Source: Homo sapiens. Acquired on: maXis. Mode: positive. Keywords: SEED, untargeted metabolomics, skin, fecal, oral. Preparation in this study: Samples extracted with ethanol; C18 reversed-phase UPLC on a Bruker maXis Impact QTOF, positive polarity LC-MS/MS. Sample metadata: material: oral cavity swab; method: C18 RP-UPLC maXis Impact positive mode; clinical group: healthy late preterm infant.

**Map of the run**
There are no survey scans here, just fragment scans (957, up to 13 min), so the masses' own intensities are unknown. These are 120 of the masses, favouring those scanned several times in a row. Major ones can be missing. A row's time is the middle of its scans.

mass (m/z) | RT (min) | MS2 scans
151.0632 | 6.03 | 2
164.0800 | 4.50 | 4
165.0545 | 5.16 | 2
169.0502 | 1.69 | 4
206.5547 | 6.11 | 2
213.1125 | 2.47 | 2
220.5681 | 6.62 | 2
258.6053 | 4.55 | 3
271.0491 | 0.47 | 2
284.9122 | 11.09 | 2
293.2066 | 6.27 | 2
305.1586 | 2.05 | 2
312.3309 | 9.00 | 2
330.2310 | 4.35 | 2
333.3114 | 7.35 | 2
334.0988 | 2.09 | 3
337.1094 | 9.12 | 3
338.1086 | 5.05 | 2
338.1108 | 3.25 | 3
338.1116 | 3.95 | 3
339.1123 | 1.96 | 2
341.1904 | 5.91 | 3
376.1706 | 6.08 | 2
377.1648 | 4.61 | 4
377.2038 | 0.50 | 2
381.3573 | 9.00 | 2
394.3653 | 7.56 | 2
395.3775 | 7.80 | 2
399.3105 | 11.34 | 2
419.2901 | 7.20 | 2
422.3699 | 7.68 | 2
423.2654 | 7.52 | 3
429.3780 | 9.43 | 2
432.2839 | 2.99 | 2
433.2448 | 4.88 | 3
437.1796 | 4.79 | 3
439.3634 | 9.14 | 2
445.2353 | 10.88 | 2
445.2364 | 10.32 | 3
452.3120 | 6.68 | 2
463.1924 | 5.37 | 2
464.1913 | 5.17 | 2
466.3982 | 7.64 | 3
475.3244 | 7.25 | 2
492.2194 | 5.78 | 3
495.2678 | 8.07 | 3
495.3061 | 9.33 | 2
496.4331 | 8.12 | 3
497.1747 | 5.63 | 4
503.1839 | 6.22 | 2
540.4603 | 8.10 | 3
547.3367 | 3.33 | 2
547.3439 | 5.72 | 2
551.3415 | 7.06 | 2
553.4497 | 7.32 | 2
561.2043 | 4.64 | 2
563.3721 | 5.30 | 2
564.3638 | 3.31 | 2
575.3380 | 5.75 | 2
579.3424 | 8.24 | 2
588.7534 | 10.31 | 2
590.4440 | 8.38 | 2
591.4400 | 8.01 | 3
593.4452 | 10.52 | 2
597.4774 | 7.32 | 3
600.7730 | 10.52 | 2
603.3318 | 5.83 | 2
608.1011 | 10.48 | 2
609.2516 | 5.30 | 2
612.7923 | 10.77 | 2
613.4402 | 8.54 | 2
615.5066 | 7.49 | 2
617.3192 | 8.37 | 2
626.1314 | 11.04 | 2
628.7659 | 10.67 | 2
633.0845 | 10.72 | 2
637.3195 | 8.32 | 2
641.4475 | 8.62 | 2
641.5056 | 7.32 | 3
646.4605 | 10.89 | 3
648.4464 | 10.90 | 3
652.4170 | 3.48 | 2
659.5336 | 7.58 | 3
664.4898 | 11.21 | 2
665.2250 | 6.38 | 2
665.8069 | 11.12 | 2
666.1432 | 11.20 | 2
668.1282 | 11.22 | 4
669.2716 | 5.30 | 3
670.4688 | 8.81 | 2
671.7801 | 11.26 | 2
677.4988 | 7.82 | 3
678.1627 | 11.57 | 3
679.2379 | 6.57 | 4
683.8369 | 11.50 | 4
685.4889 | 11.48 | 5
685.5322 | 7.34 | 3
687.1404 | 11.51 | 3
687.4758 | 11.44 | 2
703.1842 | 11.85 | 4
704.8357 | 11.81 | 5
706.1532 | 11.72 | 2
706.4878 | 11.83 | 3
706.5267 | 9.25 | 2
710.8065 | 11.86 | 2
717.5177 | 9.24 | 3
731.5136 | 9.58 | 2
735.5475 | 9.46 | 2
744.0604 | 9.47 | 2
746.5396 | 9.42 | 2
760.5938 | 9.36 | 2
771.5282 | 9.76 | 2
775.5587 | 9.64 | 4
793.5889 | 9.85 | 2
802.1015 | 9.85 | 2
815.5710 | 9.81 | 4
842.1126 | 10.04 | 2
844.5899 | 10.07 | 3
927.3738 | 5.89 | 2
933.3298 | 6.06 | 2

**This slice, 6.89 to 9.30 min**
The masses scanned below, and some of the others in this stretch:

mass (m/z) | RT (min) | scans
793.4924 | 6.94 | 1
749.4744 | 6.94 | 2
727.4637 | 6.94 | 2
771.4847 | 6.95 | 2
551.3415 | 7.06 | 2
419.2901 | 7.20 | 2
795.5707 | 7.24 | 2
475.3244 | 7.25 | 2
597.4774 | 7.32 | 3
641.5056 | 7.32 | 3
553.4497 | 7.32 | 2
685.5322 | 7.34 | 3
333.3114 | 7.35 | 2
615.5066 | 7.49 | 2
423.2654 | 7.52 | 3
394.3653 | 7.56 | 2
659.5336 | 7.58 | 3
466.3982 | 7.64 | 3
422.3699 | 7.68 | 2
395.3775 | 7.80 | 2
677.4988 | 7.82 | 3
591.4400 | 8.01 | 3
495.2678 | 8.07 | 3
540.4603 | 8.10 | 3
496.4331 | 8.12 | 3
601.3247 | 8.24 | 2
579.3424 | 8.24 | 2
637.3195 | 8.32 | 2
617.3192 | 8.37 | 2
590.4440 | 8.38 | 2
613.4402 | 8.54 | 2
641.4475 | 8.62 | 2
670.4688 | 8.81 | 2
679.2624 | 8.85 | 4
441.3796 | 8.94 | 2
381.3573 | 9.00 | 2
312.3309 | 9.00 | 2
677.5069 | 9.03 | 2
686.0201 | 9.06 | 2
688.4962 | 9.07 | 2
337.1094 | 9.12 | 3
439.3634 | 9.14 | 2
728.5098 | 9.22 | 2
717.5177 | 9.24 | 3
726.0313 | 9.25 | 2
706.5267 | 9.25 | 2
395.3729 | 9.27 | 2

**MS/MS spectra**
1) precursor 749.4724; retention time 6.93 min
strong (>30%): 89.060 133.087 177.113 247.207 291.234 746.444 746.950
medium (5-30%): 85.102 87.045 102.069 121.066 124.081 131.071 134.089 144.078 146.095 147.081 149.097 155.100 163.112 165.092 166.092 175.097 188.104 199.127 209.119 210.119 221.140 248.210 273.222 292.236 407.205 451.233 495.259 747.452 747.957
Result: Fragments with one fitting formula: 89.060 C4H9O2+, 87.045 C4H7O2+, 85.102 C6H13+. Formula: undetermined. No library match.

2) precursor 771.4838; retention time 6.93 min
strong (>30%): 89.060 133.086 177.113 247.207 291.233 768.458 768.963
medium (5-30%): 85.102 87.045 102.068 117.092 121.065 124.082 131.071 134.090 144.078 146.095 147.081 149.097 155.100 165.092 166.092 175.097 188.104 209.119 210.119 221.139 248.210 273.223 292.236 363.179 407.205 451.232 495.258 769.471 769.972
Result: Fragments with one fitting formula: 89.060 C4H9O2+, 87.045 C4H7O2+, 85.102 C6H13+. Formula: undetermined. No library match.

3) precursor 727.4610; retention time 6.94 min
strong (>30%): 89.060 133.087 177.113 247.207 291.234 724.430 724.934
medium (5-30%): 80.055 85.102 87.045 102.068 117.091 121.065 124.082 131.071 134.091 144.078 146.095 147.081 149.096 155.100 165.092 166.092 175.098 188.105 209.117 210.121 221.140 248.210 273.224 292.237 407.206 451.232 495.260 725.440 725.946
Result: Fragments with one fitting formula: 89.060 C4H9O2+, 87.045 C4H7O2+, 85.102 C6H13+. Formula: undetermined. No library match.

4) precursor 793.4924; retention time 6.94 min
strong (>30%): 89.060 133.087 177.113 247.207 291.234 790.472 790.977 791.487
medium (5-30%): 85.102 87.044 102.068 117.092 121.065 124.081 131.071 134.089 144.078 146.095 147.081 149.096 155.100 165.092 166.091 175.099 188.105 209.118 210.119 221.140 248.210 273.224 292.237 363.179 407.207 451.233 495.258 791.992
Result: Fragments with one fitting formula: 89.060 C4H9O2+, 87.044 C4H7O2+, 85.102 C6H13+. Formula: undetermined. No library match.

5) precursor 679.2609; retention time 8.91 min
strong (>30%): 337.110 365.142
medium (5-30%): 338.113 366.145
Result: Ranked ion formulas (unconfirmed): C33H43O15+, score 0.41. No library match.

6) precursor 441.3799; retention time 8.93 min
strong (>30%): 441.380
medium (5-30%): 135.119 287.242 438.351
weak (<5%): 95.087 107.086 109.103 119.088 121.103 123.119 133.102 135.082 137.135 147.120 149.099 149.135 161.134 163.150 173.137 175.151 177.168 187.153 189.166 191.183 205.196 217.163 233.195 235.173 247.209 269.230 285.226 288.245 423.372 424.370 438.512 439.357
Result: Losses from the precursor: H2O to 423.372. Fragments with one fitting formula: 163.150 C12H19+, 149.135 C11H17+, 137.135 C10H17+, 123.119 C9H15+, 121.103 C9H13+, 109.103 C8H13+, 95.087 C7H11+. Formula: undetermined. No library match.

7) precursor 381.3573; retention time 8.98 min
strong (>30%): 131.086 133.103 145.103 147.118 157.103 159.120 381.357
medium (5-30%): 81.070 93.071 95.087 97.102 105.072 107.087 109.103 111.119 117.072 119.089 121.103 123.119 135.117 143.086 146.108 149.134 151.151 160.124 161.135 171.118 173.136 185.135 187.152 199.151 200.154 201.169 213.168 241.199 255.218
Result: C28H45+; most likely C28H48O2 as [M+H-2H2O]+. No structure assigned.
Peak assignments:
- 81.070: C6H9+
- 93.071: C7H9+
- 95.087: C7H11+
- 97.102: C7H13+
- 105.072: C8H9+
- 107.087: C8H11+
- 109.103: C8H13+
- 111.119: C8H15+
- 117.072: C9H9+
- 121.103: C9H13+
- 131.086: C10H11+
- 133.103: C10H13+
- 135.117: C10H15+
- 143.086: C11H11+
- 145.103: C11H13+
- 147.118: C11H15+
- 149.134: C11H17+
- 157.103: C12H13+
- 161.135: C12H17+
- 171.118: C13H15+
- 185.135: C14H17+
- 381.357: C28H45+ (precursor)

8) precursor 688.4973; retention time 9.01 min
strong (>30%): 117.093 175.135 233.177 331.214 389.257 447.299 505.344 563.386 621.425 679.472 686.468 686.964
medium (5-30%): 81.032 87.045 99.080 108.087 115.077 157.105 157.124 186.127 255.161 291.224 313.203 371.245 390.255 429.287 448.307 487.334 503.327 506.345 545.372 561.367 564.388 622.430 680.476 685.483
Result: Best ion formula, uncertain: C37H70NO10+. Another ion of the same compound would help confirm this.
Peak assignments:
- 87.045: C4H7O2+
- 99.080: C6H11O+
- 115.077: C6H11O2+
- 117.093: C6H13O2+
- 157.124: C9H17O2+
- 186.127: C13H16N+
- 233.177: C12H25O4+
- 255.161: C14H23O4+
- 313.203: C17H29O5+
- 331.214: C17H31O6+
- 371.245: C20H35O6+
- 389.257: C20H37O7+
- 429.287: C23H41O7+
- 447.299: C23H43O8+
- 503.327: C26H47O9+
- 505.344: C26H49O9+
- 545.372: C29H53O9+
- 561.367: C29H53O10+
- 563.386: C29H55O10+

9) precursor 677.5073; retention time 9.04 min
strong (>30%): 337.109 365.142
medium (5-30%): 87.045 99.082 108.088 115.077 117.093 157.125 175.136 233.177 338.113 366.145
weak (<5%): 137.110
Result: Best ion formula, uncertain: C37H70N2NaO7+. A better scan would help confirm this.

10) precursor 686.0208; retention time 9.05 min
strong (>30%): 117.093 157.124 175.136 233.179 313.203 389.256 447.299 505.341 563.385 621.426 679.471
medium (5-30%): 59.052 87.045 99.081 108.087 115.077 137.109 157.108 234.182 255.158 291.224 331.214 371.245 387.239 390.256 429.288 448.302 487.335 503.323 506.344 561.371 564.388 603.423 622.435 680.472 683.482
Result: Fragments with one fitting formula: 157.124 C9H17O2+, 137.109 C8H13N2+, 117.093 C6H13O2+, 87.045 C4H7O2+. Formula: undetermined. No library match.

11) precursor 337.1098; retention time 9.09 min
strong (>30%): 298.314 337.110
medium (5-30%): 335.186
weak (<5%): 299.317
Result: Best ion formula, uncertain: C18H18NaO5+. A better scan would help confirm this.

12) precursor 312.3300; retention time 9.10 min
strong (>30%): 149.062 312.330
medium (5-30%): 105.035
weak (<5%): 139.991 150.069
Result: Composition C20H42NO+; not identified further. A better scan would help confirm this. Much of the strong signal is not assigned to this ion.

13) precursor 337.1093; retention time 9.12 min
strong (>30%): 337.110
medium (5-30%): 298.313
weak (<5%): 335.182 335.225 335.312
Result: Best ion formula, uncertain: C18H18NaO5+. A better scan would help confirm this.

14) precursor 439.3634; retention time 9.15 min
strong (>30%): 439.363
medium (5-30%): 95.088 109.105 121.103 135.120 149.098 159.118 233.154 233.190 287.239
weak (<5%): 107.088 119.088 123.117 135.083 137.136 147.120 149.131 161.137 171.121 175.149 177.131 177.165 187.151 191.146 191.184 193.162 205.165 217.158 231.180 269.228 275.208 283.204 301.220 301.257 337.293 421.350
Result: C30H47O2+; most likely C30H46O2 as [M+H]+. No structure assigned. A better scan would help confirm this.
Peak assignments:
- 121.103: C9H13+
- 123.117: C9H15+
- 135.083: C9H11O+
- 149.098: C10H13O+
- 159.118: C12H15+
- 175.149: C13H19+
- 177.165: C13H21+
- 187.151: C14H19+
- 191.146: C13H19O+
- 217.158: C15H21O+
- 233.154: C15H21O2+
- 233.190: C16H25O+
- 269.228: C20H29+
- 283.204: C20H27O+
- 287.239: C20H31O+
- 301.220: C20H29O2+
- 301.257: C21H33O+
- 337.293: C25H37+
- 421.350: C30H45O+
- 439.363: C30H47O2+ (precursor)
Chance of each structure for C30H46O2 [M+H]+:
- CC1(CO)CCC2(C)CCC3(C)C(=CC(=O)C4C5(C)CC=CC(C)(C)C5CCC43C)C2C1, p=5%
- CC1CCC2(C)CCC3(C)C(=CC(=O)C4C5(C)CCC(=O)C(C)(C)C5CCC43C)C2C1C, p=5%
- Olean-12-ene-3,11-dione, CC1(C)CCC2(C)CCC3(C)C(=CC(=O)C4C5(C)CCC(=O)C(C)(C)C5CCC43C)C2C1, p=5%
- something else, p=85%

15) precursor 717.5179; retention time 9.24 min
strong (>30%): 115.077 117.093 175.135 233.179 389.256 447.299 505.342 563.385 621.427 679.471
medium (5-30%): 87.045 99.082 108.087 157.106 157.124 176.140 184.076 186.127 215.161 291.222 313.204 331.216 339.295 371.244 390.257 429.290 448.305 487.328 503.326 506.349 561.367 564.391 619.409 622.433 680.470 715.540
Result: Fragments with one fitting formula: 157.124 C9H17O2+, 117.093 C6H13O2+, 115.077 C6H11O2+, 87.045 C4H7O2+. Formula: undetermined. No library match.

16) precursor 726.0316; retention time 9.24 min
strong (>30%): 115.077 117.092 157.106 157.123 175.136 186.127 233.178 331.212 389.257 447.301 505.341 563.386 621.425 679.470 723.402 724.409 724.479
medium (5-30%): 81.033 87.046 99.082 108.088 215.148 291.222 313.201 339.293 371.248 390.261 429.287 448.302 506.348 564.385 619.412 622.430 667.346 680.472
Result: Fragments with one fitting formula: 99.082 C6H11O+, 87.046 C4H7O2+. Formula: undetermined. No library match.

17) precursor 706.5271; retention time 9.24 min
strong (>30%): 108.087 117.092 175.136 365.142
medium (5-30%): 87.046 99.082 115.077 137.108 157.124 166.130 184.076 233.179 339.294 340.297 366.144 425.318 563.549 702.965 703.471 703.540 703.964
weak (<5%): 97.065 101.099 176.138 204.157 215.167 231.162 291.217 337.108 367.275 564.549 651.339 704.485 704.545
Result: Fragments with one fitting formula: 99.082 C6H11O+, 87.046 C4H7O2+. Formula: undetermined. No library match.

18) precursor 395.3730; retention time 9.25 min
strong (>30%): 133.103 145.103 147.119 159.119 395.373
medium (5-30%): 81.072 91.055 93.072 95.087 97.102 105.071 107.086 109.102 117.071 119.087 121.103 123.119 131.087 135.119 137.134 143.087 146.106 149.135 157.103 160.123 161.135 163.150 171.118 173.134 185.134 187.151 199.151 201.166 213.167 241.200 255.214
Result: Best ion formula, uncertain: C29H47+. A better scan would help confirm this.
Peak assignments:
- 81.072: C6H9+
- 91.055: C7H7+
- 93.072: C7H9+
- 95.087: C7H11+
- 97.102: C7H13+
- 105.071: C8H9+
- 107.086: C8H11+
- 109.102: C8H13+
- 117.071: C9H9+
- 119.087: C9H11+
- 121.103: C9H13+
- 123.119: C9H15+
- 131.087: C10H11+
- 133.103: C10H13+
- 135.119: C10H15+
- 137.134: C10H17+
- 143.087: C11H11+
- 145.103: C11H13+
- 147.119: C11H15+
- 149.135: C11H17+
- 157.103: C12H13+
- 161.135: C12H17+
- 163.150: C12H19+
- 171.118: C13H15+
- 173.134: C13H17+
- 185.134: C14H17+
- 187.151: C14H19+
- 201.166: C15H21+
- 213.167: C16H21+
- 255.214: C19H27+
- 395.373: C29H47+ (precursor)
Chance of each structure:
- Ikshusterol, CCC(CCC(C)C1CCC2C3C(O)C=C4CC(O)CCC4(C)C3CCC12C)C(C)C as [M+H-2H2O]+, p=13%
- Stigmast-4-ene-3,6-diol, CCC(CCC(C)C1CCC2C3CC(O)C4=CC(O)CCC4(C)C3CCC12C)C(C)C as [M+H-2H2O]+, p=3%
- CCC(CCC(C)C1CCC2C3C=CC4=CC=CCC4(C)C3CCC12C)C(C)C as [M+H]+, p=3%
- something else, p=81%

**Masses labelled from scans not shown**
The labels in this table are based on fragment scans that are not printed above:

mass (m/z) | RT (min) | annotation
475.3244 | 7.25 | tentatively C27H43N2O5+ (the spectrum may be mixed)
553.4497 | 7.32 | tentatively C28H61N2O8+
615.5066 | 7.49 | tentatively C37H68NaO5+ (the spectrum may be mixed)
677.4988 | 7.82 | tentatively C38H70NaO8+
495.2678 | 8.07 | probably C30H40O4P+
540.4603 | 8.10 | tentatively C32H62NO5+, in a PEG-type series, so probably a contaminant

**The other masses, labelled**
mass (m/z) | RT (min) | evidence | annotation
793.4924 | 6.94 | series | likely a PEG-type polymer or detergent, one of a series 44.026 Da apart in neutral mass
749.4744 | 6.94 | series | likely a PEG-type polymer or detergent, one of a series 44.026 Da apart in neutral mass
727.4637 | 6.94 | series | likely a PEG-type polymer or detergent, one of a series 44.026 Da apart in neutral mass
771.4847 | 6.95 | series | likely a PEG-type polymer or detergent, one of a series 44.026 Da apart in neutral mass
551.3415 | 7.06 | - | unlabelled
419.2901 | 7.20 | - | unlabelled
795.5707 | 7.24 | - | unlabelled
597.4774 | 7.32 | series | likely a PEG-type polymer or detergent, one of a series 44.026 Da apart in neutral mass
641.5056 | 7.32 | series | likely a PEG-type polymer or detergent, one of a series 44.026 Da apart in neutral mass
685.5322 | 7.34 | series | likely a PEG-type polymer or detergent, one of a series 44.026 Da apart in neutral mass
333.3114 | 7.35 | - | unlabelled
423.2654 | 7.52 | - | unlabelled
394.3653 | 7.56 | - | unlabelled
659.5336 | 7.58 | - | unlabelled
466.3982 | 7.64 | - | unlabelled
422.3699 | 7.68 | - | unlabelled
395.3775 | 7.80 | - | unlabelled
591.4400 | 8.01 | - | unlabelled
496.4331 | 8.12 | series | likely a PEG-type polymer or detergent, one of a series 44.026 Da apart in neutral mass
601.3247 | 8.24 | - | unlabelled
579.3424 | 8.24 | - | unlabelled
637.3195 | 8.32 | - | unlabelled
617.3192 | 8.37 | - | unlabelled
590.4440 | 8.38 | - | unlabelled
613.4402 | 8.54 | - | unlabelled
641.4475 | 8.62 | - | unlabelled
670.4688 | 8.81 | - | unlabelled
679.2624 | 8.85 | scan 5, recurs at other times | unlabelled (perhaps background, or a peak's tail)
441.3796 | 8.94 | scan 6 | unlabelled
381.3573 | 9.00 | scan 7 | probably C28H48O2 [M+H-2H2O]+
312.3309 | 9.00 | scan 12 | probably C20H42NO+ (the spectrum may be mixed)
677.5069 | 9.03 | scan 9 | tentatively C37H70N2NaO7+
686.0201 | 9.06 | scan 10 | unlabelled
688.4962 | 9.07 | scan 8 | tentatively C37H70NO10+
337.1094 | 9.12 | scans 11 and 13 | tentatively C18H18NaO5+
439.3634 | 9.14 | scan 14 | probably C30H46O2 [M+H]+
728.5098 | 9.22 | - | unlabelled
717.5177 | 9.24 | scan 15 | unlabelled
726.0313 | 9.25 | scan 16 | unlabelled
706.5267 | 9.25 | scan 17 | unlabelled
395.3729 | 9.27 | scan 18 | tentatively C29H47+